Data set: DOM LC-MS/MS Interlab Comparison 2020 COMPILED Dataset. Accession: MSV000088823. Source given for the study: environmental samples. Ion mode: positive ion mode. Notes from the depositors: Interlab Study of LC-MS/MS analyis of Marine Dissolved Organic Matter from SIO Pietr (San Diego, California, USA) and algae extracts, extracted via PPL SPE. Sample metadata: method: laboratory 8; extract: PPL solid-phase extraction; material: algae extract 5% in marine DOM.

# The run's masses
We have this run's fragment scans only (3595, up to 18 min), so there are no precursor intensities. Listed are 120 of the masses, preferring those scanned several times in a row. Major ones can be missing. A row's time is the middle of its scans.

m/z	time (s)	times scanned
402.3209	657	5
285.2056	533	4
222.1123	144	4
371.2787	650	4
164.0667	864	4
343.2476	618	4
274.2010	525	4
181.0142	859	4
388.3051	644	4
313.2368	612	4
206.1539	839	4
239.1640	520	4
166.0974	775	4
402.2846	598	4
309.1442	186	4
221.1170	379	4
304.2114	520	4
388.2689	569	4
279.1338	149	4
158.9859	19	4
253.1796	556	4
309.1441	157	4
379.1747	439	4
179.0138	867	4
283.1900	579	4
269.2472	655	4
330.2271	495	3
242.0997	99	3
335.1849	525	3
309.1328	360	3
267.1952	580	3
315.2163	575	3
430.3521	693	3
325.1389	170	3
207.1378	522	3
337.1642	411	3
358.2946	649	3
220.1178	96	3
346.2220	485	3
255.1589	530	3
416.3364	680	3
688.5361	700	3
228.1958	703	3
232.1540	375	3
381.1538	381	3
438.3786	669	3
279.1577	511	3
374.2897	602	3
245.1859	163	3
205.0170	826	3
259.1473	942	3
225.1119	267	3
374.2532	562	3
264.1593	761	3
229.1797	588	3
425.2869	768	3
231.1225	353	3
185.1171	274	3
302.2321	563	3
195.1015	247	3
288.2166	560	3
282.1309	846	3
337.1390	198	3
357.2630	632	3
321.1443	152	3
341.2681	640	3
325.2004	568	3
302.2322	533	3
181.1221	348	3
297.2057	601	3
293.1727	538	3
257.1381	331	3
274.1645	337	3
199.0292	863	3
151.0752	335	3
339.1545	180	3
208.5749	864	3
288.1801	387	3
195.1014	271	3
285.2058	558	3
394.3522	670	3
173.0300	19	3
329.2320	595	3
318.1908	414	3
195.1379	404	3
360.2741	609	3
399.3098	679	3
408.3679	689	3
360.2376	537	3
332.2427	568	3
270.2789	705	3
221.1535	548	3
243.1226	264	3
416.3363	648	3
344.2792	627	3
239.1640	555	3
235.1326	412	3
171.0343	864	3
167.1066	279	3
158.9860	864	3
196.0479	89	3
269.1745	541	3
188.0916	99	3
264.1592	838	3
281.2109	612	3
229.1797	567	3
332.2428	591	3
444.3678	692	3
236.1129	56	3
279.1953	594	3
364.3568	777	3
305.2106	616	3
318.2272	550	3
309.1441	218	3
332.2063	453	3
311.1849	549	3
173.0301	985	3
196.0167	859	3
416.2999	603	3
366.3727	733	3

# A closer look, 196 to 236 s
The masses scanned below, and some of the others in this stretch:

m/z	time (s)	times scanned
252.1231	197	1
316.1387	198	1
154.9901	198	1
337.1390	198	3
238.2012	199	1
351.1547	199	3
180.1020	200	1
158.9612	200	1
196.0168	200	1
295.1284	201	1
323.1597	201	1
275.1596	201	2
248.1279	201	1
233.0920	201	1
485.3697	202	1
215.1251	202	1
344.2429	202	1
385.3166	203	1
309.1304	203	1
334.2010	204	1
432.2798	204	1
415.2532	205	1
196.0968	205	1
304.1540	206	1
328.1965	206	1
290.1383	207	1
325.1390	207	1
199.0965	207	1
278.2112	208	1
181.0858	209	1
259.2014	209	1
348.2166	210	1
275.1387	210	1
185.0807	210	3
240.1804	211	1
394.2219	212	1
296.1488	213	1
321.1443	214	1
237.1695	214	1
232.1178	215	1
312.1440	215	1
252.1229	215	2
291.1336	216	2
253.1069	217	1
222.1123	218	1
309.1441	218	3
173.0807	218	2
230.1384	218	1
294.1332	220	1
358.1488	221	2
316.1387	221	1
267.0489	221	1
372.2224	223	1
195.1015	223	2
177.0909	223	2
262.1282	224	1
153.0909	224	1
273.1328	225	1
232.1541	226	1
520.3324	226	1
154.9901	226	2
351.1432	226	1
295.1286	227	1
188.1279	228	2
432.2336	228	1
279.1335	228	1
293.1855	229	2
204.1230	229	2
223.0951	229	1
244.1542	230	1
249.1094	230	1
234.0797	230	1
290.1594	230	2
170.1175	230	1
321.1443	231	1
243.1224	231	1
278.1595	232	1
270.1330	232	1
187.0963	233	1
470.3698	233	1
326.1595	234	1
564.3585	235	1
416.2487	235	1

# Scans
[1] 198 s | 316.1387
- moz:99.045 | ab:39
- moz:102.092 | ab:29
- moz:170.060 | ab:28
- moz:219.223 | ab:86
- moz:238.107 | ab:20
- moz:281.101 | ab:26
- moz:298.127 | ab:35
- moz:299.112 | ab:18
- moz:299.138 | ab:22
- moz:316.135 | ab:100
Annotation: Ion formula probably C14H22NO7+.

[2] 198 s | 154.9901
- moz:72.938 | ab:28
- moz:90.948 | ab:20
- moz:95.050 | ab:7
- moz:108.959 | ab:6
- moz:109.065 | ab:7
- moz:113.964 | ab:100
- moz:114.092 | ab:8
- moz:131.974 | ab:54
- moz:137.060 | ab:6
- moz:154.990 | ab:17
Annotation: Likely inorganic or metal-containing ion.

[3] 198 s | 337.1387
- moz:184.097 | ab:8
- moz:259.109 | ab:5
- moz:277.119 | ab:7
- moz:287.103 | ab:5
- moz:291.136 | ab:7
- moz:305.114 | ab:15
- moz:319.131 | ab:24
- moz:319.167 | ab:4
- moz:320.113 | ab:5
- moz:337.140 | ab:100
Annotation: The ion is C16H21N2O6+.
Peak assignments:
- 184.097 C9H14NO3+
- 259.109 C14H15N2O3+ loss of C2H6O3
- 277.119 C14H17N2O4+ loss of C2H4O2
- 287.103 C15H15N2O4+
- 305.114 C15H17N2O5+ loss of CH4O
- 320.113 C16H18NO6+ loss of NH3
- 337.140 C16H21N2O6+ (precursor)

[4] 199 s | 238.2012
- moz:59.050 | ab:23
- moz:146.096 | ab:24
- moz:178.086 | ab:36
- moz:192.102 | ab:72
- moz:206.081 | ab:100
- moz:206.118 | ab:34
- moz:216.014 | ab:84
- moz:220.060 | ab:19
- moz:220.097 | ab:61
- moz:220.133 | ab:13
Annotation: Ion formula probably C11H28NO4+. The call may need more than this one scan.

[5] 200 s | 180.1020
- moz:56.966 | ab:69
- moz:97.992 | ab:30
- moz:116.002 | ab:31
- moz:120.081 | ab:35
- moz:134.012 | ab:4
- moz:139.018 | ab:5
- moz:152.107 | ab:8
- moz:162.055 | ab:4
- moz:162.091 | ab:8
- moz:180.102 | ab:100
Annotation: The ion is C10H14NO2+.

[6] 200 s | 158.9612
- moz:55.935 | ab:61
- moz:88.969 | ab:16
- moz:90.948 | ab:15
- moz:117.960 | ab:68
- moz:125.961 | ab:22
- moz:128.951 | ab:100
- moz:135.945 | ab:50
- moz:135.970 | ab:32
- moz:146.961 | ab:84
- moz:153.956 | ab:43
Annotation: Likely inorganic or metal-containing ion.

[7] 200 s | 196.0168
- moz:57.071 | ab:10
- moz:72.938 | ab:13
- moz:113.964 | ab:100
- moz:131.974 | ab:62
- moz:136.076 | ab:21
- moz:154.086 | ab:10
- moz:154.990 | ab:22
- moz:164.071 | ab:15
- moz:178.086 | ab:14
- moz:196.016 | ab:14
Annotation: Likely iron adduct ion: FeC6H10N3O+.

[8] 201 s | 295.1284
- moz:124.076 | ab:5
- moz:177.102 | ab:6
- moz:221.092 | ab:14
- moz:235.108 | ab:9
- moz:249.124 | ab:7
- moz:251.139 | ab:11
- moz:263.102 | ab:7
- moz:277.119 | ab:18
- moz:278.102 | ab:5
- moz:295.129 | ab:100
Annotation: Likely formula C14H18N2O5 ([M+H]+, ion C14H19N2O5+).
Peak assignments:
- 124.076 C7H10NO+
- 177.102 C10H13N2O+
- 221.092 C11H13N2O3+ loss of C3H6O2
- 235.108 C12H15N2O3+ loss of C2H4O2
- 249.124 C13H17N2O3+ loss of CH2O2
- 251.139 C13H19N2O3+ loss of CO2
- 277.119 C14H17N2O4+ loss of H2O
- 278.102 C14H16NO5+ loss of NH3
- 295.129 C14H19N2O5+ (precursor)

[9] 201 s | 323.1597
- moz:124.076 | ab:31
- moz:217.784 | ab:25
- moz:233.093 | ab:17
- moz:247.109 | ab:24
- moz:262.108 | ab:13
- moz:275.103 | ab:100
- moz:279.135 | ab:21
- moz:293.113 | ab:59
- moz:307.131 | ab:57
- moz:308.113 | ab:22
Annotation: Ion formula probably C16H23N2O5+. This scan alone may not settle the call.
Peak assignments:
- 124.076 C7H10NO+
- 233.093 C12H13N2O3+ loss of C4H10O2
- 247.109 C13H15N2O3+ loss of C3H8O2
- 262.108 C14H16NO4+ loss of C2H7NO
- 275.103 C14H15N2O4+
- 279.135 C14H19N2O4+ loss of C2H4O
- 293.113 C14H17N2O5+ loss of C2H6

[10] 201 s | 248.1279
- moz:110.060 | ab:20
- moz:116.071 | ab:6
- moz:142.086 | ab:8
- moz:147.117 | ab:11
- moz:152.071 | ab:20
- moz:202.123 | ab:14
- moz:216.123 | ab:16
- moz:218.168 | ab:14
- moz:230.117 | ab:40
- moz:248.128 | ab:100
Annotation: The ion is C14H18NO3+.
Peak assignments:
- 110.060 C6H8NO+
- 116.071 C5H10NO2+
- 142.086 C7H12NO2+
- 147.117 C11H15+
- 152.071 C8H10NO2+ loss of C6H8O
- 202.123 C13H16NO+ loss of CH2O2
- 230.117 C14H16NO2+ loss of H2O
- 248.128 C14H18NO3+ (precursor)

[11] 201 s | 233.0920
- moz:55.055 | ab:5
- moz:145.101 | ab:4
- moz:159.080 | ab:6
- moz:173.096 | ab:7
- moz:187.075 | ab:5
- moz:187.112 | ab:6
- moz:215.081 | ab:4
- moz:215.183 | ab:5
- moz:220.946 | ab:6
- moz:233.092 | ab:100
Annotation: The ion is C12H13N2O3+. This scan alone may not settle the call.

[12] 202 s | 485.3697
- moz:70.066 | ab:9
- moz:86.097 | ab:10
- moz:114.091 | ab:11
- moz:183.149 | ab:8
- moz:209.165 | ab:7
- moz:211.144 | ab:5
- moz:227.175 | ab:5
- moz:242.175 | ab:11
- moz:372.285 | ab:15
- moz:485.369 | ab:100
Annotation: Small ions: 114.091 C6H12NO+, 86.097 C5H12N+, 70.066 C4H8N+. Often a marker: 86.097 (leucine or isoleucine immonium), 70.066 (proline immonium); isomers are possible. Candidate ion formulas, none certain: C25H49N4O5+, score 0.14.

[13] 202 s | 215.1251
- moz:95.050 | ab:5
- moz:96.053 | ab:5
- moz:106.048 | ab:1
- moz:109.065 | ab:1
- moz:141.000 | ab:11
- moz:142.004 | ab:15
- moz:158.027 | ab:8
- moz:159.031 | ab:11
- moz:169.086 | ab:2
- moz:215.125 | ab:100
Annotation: The ion is C9H20NaO4+. Another ion of the same compound would help confirm this.

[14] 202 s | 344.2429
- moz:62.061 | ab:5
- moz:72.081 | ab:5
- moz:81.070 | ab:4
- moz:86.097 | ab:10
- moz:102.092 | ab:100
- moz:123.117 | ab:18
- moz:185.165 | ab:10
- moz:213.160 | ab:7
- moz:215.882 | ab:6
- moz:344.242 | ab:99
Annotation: Ion formula probably C18H34NO5+.
Peak assignments:
- 62.061 C2H8NO+
- 72.081 C4H10N+
- 81.070 C6H9+
- 86.097 C5H12N+
- 102.092 C5H12NO+
- 123.117 C9H15+
- 344.242 C18H34NO5+ (precursor)

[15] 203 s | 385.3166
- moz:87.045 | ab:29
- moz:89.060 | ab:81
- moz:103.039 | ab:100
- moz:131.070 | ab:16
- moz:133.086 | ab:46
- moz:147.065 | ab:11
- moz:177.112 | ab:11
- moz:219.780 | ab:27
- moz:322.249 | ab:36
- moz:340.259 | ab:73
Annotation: Losses from the precursor: C2H7N to 340.259. Small ions: 147.065 C6H11O4+, 133.086 C6H13O3+, 131.070 C6H11O3+, 103.039 C4H7O3+, 89.060 C4H9O2+, 87.045 C4H7O2+. Often a marker: 133.086 (polyethylene glycol unit), 89.060 (polyethylene glycol unit); isomers are possible.

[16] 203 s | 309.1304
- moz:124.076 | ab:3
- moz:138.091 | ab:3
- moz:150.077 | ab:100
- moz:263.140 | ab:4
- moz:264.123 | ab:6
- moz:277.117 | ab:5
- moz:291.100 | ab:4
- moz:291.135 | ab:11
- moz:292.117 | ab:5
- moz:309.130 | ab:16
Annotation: Likely formula C12H16N6O4 ([M+H]+, ion C12H17N6O4+). Likely class: Purine nucleosides.
Peak assignments:
- 150.077 C6H8N5+
- 309.130 C12H17N6O4+ (precursor)
Structure candidates for C12H16N6O4 [M+H]+, most likely first:
- CNC(=O)C1OC(n2cnc3c(NC)ncnc32)C(O)C1O (0.27)
- something else (0.73)

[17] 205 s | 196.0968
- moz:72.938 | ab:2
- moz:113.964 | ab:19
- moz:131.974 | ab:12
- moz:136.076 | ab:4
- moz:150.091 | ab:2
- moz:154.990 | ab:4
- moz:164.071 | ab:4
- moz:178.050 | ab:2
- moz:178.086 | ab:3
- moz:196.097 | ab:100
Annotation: The ion is C10H14NO3+. Another ion of the same compound would help confirm this.

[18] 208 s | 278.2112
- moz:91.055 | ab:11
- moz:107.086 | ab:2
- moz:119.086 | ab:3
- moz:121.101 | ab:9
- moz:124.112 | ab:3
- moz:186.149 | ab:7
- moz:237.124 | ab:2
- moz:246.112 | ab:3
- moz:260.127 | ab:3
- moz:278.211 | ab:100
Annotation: The ion is C17H28NO2+.
Peak assignments:
- 91.055 C7H7+
- 107.086 C8H11+
- 119.086 C9H11+
- 121.101 C9H13+
- 124.112 C8H14N+
- 186.149 C10H20NO2+ loss of C7H8
- 278.211 C17H28NO2+ (precursor)
Structure candidates, most likely first:
- C[N+](C)(CCCCCCCC(=O)O)Cc1ccccc1 as [M]+ (in silico) (0.12)
- 10-(benzylamino)decanoic acid, O=C(O)CCCCCCCCCNCc1ccccc1 as [M+H]+ (0.03)
- something else (0.85)

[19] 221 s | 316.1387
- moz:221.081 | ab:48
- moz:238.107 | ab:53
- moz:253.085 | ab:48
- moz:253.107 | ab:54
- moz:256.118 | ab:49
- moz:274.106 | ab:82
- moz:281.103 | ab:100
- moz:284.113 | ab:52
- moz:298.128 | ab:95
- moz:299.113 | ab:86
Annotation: The ion is C14H22NO7+.
Peak assignments:
- 221.081 C12H13O4+
- 238.107 C12H16NO4+ loss of C2H6O3
- 253.107 C13H17O5+ loss of CH5NO2
- 256.118 C12H18NO5+ loss of C2H4O2
- 281.103 C14H17O6+ loss of H2O + NH3
- 284.113 C13H18NO6+ loss of CH4O
- 298.128 C14H20NO6+ loss of H2O
- 299.113 C14H19O7+ loss of NH3

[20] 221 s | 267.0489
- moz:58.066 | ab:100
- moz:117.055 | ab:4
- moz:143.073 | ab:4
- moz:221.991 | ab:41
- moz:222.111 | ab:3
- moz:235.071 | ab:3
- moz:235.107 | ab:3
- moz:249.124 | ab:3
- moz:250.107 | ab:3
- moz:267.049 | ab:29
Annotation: Tentatively 5-Bromo-DMT, CN(C)CCc1c[nH]c2ccc(Br)cc12 or a related isomer (C12H15BrN2, [M+H]+). Likely class: Indoles and derivatives.
Peak assignments:
- 58.066 C3H8N+
- 221.991 C10H9BrN+ loss of C2H7N
- 267.049 C12H16BrN2+ (precursor)
Structure candidates for C12H15BrN2 [M+H]+, most likely first:
- 5-Bromo-DMT, CN(C)CCc1c[nH]c2ccc(Br)cc12 (0.18)
- 2-(6-bromo-1H-indol-3-yl)-N,N-dimethylethanamine, CN(C)CCc1c[nH]c2cc(Br)ccc12 (0.05)
- something else (0.77)

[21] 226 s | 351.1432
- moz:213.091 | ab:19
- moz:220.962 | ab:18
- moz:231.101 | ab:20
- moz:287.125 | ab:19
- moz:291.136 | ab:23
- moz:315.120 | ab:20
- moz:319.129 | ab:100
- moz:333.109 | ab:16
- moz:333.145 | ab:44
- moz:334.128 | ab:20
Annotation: The ion is C18H23O7+. This scan alone may not settle the call.

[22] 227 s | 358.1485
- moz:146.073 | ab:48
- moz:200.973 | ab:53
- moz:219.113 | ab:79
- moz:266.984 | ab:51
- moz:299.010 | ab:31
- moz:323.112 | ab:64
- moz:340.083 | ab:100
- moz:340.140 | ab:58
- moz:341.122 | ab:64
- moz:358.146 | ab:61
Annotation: Ion formula probably C16H24NO8+. This scan alone may not settle the call.
Peak assignments:
- 146.073 C10H10O+•
- 323.112 C16H19O7+ loss of H2O + NH3
- 340.140 C16H22NO7+ loss of H2O
- 358.146 C16H24NO8+ (precursor)

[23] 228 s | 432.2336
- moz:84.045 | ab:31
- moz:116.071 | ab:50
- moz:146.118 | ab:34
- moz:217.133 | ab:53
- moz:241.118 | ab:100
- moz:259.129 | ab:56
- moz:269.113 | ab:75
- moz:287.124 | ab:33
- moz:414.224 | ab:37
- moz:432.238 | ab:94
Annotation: Losses from the precursor: H2O to 414.224. Small ions: 146.118 C7H16NO2+, 116.071 C5H10NO2+, 84.045 C4H6NO+. Often a marker: 84.045 (glutamate or glutamine fragment); isomers are possible.

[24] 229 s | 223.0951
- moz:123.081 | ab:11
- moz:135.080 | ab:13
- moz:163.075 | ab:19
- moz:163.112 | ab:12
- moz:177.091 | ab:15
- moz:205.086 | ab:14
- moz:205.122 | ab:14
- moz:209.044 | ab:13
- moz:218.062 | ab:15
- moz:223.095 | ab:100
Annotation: Losses from the precursor: CH2O2 to 177.091, C2H4O2 to 163.075. Small ions: 163.112 C11H15O+, 135.080 C9H11O+, 123.081 C8H11O+.

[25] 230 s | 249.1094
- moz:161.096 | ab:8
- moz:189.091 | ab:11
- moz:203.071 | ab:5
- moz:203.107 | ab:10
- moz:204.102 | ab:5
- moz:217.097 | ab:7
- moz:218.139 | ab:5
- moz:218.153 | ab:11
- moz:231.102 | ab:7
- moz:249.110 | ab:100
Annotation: Ion formula probably C12H18NaO4+. Another ion of the same compound would help confirm this.

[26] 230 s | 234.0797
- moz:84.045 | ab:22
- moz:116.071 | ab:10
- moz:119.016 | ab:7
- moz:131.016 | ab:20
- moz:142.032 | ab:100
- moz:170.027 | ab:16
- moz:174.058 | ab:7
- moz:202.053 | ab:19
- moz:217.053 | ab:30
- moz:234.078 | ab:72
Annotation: Losses from the precursor: NH3 to 217.053, CH4O to 202.053. Candidate ion formulas, none certain: C9H16NO4S+, score 0.63. If C9H16NO4S+: assigned ions: 217.053 C9H13O4S+, 202.053 C8H12NO3S+, 170.027 C7H8NO2S+, 142.032 C6H8NOS+, 131.016 C5H7O2S+, 119.016 C4H7O2S+, 116.071 C5H10NO2+, 84.045 C4H6NO+.

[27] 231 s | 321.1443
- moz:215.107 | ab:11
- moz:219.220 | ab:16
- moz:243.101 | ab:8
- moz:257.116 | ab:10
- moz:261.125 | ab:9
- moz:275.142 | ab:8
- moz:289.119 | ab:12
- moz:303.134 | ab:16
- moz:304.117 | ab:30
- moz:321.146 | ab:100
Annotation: Ion formula probably C16H21N2O5+.
Peak assignments:
- 215.107 C14H15O2+
- 243.101 C15H15O3+ loss of CH6N2O2
- 289.119 C15H17N2O4+ loss of CH4O
- 303.134 C16H19N2O4+ loss of H2O
- 321.146 C16H21N2O5+ (precursor)

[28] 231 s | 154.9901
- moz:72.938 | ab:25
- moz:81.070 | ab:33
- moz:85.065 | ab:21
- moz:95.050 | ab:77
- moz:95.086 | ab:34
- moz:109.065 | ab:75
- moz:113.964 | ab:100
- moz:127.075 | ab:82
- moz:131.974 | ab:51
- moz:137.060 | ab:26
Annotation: Likely iron adduct ion: FeC4H7N2O+.

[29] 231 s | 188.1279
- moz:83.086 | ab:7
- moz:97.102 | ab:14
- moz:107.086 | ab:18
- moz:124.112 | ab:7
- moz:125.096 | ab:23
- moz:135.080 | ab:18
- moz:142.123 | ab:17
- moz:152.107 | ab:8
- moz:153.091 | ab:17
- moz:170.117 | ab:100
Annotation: [M+H]+ of C9H17NO3; best candidate, uncertain: 9-amino-9-oxononanoic acid, NC(=O)CCCCCCCC(=O)O. Likely class: Fatty Acyls.
Peak assignments:
- 83.086 C6H11+
- 97.102 C7H13+ loss of C2H5NO3
- 107.086 C8H11+
- 124.112 C8H14N+ loss of CH2O2 + H2O
- 125.096 C8H13O+ loss of CH5NO2
- 135.080 C9H11O+ loss of 2 H2O + NH3
- 142.123 C8H16NO+ loss of CH2O2
- 152.107 C9H14NO+ loss of 2 H2O
- 153.091 C9H13O2+ loss of H2O + NH3
- 170.117 C9H16NO2+ loss of H2O
Structure candidates for C9H17NO3 [M+H]+, most likely first:
- 9-amino-9-oxononanoic acid, NC(=O)CCCCCCCC(=O)O (0.53)
- 8-amino-7-oxononanoic acid, CC(N)C(=O)CCCCCC(=O)O (0.07)
- 8-amino-2-methyl-8-oxooctanoic acid, CC(CCCCCC(N)=O)C(=O)O (0.05)
- something else (0.35)

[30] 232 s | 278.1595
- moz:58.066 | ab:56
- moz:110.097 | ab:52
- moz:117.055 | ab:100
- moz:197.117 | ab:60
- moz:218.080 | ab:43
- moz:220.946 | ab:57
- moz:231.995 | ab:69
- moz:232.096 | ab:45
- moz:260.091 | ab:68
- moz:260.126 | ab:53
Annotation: The ion is C12H24NO6+. This scan alone may not settle the call.

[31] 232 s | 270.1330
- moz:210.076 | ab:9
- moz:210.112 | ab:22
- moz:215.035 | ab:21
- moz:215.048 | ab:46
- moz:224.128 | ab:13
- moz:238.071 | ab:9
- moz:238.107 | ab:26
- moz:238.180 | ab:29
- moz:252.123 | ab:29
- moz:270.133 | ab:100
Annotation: The ion is C13H20NO5+. Another ion of the same compound would help confirm this.
Peak assignments:
- 210.076 C10H12NO4+ loss of C3H8O
- 210.112 C11H16NO3+ loss of C2H4O2
- 224.128 C12H18NO3+ loss of CH2O2
- 238.107 C12H16NO4+ loss of CH4O
- 252.123 C13H18NO4+ loss of H2O
- 270.133 C13H20NO5+ (precursor)

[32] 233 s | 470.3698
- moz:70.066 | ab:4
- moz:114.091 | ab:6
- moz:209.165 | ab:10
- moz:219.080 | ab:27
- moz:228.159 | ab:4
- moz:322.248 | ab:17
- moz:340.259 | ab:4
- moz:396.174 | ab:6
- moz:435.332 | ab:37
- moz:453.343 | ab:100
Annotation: [M+NH4]+ of C24H44N4O4; best candidate, uncertain: O=C1CCCCCNC(=O)CCCCCNC(=O)CCCCCNC(=O)CCCCCN1.
Peak assignments:
- 114.091 C6H12NO+
- 209.165 C12H21N2O+
- 219.080 C16H11O+
- 453.343 C24H45N4O4+ loss of NH3
Structure candidates for C24H44N4O4 [M+NH4]+, most likely first:
- O=C1CCCCCNC(=O)CCCCCNC(=O)CCCCCNC(=O)CCCCCN1 (0.60)
- something else (0.40)

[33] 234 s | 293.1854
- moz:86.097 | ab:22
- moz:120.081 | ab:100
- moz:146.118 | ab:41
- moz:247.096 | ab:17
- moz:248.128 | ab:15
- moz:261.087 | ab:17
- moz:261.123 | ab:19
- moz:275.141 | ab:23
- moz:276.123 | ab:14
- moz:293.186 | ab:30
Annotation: Tentatively COC(=O)C(CC(C)C)NC(=O)C(N)Cc1ccccc1 or a related isomer (C16H24N2O3, [M+H]+). Likely class: Carboxylic acids and derivatives.
Peak assignments:
- 86.097 C5H12N+
- 120.081 C8H10N+
- 146.118 C7H16NO2+
- 248.128 C14H18NO3+ loss of C2H7N
- 293.186 C16H25N2O3+ (precursor)
Structure candidates for C16H24N2O3 [M+H]+, most likely first:
- COC(=O)C(CC(C)C)NC(=O)C(N)Cc1ccccc1 (0.18)
- something else (0.82)

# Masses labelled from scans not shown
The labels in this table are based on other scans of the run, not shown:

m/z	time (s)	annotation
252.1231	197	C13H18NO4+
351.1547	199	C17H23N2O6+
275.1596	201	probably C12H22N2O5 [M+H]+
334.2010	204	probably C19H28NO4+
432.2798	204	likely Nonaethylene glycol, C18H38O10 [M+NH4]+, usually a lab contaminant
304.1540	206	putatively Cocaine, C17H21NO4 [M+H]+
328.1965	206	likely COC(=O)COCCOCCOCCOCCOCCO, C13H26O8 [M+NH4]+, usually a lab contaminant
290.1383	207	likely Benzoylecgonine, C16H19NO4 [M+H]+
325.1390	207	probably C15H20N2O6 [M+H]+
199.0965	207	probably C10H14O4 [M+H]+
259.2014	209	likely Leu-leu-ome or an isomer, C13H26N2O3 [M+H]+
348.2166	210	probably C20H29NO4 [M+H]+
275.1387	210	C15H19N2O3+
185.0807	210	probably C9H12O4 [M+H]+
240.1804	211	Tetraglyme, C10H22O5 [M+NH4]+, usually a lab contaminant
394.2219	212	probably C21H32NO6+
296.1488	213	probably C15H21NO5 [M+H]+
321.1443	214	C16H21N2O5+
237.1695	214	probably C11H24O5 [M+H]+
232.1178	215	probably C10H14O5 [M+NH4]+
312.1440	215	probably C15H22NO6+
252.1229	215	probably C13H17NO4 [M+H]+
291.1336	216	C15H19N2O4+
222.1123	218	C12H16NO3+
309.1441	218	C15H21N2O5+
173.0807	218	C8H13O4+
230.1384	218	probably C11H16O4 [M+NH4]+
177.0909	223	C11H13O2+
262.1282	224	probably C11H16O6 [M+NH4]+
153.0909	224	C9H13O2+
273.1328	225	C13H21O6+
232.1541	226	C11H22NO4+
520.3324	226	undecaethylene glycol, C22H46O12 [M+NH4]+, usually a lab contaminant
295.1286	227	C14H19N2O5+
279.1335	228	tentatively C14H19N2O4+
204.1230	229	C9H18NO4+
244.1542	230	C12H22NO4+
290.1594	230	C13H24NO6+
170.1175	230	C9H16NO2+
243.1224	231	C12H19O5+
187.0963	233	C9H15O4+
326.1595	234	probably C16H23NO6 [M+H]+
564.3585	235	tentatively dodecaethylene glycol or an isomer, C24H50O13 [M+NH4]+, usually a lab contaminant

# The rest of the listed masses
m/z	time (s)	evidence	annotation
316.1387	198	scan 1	tentatively C14H22NO7+
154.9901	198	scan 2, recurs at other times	probably an inorganic or metal-containing ion (perhaps background, or a peak's tail)
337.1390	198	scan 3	C16H21N2O6+
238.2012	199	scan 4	tentatively C11H28NO4+
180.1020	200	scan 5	probably C10H14NO2+
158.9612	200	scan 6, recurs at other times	probably an inorganic or metal-containing ion (perhaps background, or a peak's tail)
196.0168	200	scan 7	probably an iron adduct ion
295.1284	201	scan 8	probably C14H18N2O5 [M+H]+
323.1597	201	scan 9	tentatively C16H23N2O5+
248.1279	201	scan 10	C14H18NO3+
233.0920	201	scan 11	probably C12H13N2O3+
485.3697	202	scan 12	no label
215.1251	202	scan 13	probably C9H20NaO4+
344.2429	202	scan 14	tentatively C18H34NO5+
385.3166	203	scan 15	no label
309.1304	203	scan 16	probably C12H16N6O4 [M+H]+
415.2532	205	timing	probably [M+H]+ of the molecule that gives 432.2798 (likely Nonaethylene glycol), usually a lab contaminant
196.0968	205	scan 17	probably C10H14NO3+
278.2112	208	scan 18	C17H28NO2+
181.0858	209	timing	probably [M+H-H2O]+ of the molecule that gives 199.0965 (C10H14O4)
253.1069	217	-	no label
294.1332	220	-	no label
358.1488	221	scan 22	tentatively C16H24NO8+
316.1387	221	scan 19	C14H22NO7+
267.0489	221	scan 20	tentatively 5-Bromo-DMT or an isomer, C12H15BrN2 [M+H]+
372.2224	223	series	probably a PEG-type polymer or detergent, in a series with steps of C2H4O
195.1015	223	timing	probably [M+H-H2O]+ of the molecule that gives 230.1384 (C11H16O4)
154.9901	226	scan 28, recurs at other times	probably an iron adduct ion (perhaps background, or a peak's tail)
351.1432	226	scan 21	probably C18H23O7+
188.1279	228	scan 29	tentatively 9-amino-9-oxononanoic acid, C9H17NO3 [M+H]+
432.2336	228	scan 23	no label
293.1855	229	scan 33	tentatively COC(=O)C(CC(C)C)NC(=O)C(N)Cc1ccccc1 or an isomer, C16H24N2O3 [M+H]+
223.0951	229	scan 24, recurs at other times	no label (perhaps background, or a peak's tail)
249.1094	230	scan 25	tentatively C12H18NaO4+
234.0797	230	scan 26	no label
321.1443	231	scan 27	tentatively C16H21N2O5+
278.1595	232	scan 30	probably C12H24NO6+
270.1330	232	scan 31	probably C13H20NO5+
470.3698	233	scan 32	tentatively O=C1CCCCCNC(=O)CCCCCNC(=O)CCCCCNC(=O)CCCCCN1, C24H44N4O4 [M+NH4]+, usually a lab contaminant
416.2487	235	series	probably a PEG-type polymer or detergent, in a series with steps of C2H4O

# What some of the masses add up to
- At 204 s, 2 masses probably come from one molecule, likely Nonaethylene glycol (C18H38O10), usually a lab contaminant: 432.2798 [M+NH4]+ and 415.2532 [M+H]+.
- At 207 s, 2 masses probably come from one molecule, C10H14O4: 199.0965 [M+H]+ and 181.0858 [M+H-H2O]+.
- At 218 s, 2 masses probably come from one molecule, C11H16O4: 230.1384 [M+NH4]+ and 195.1015 [M+H-H2O]+.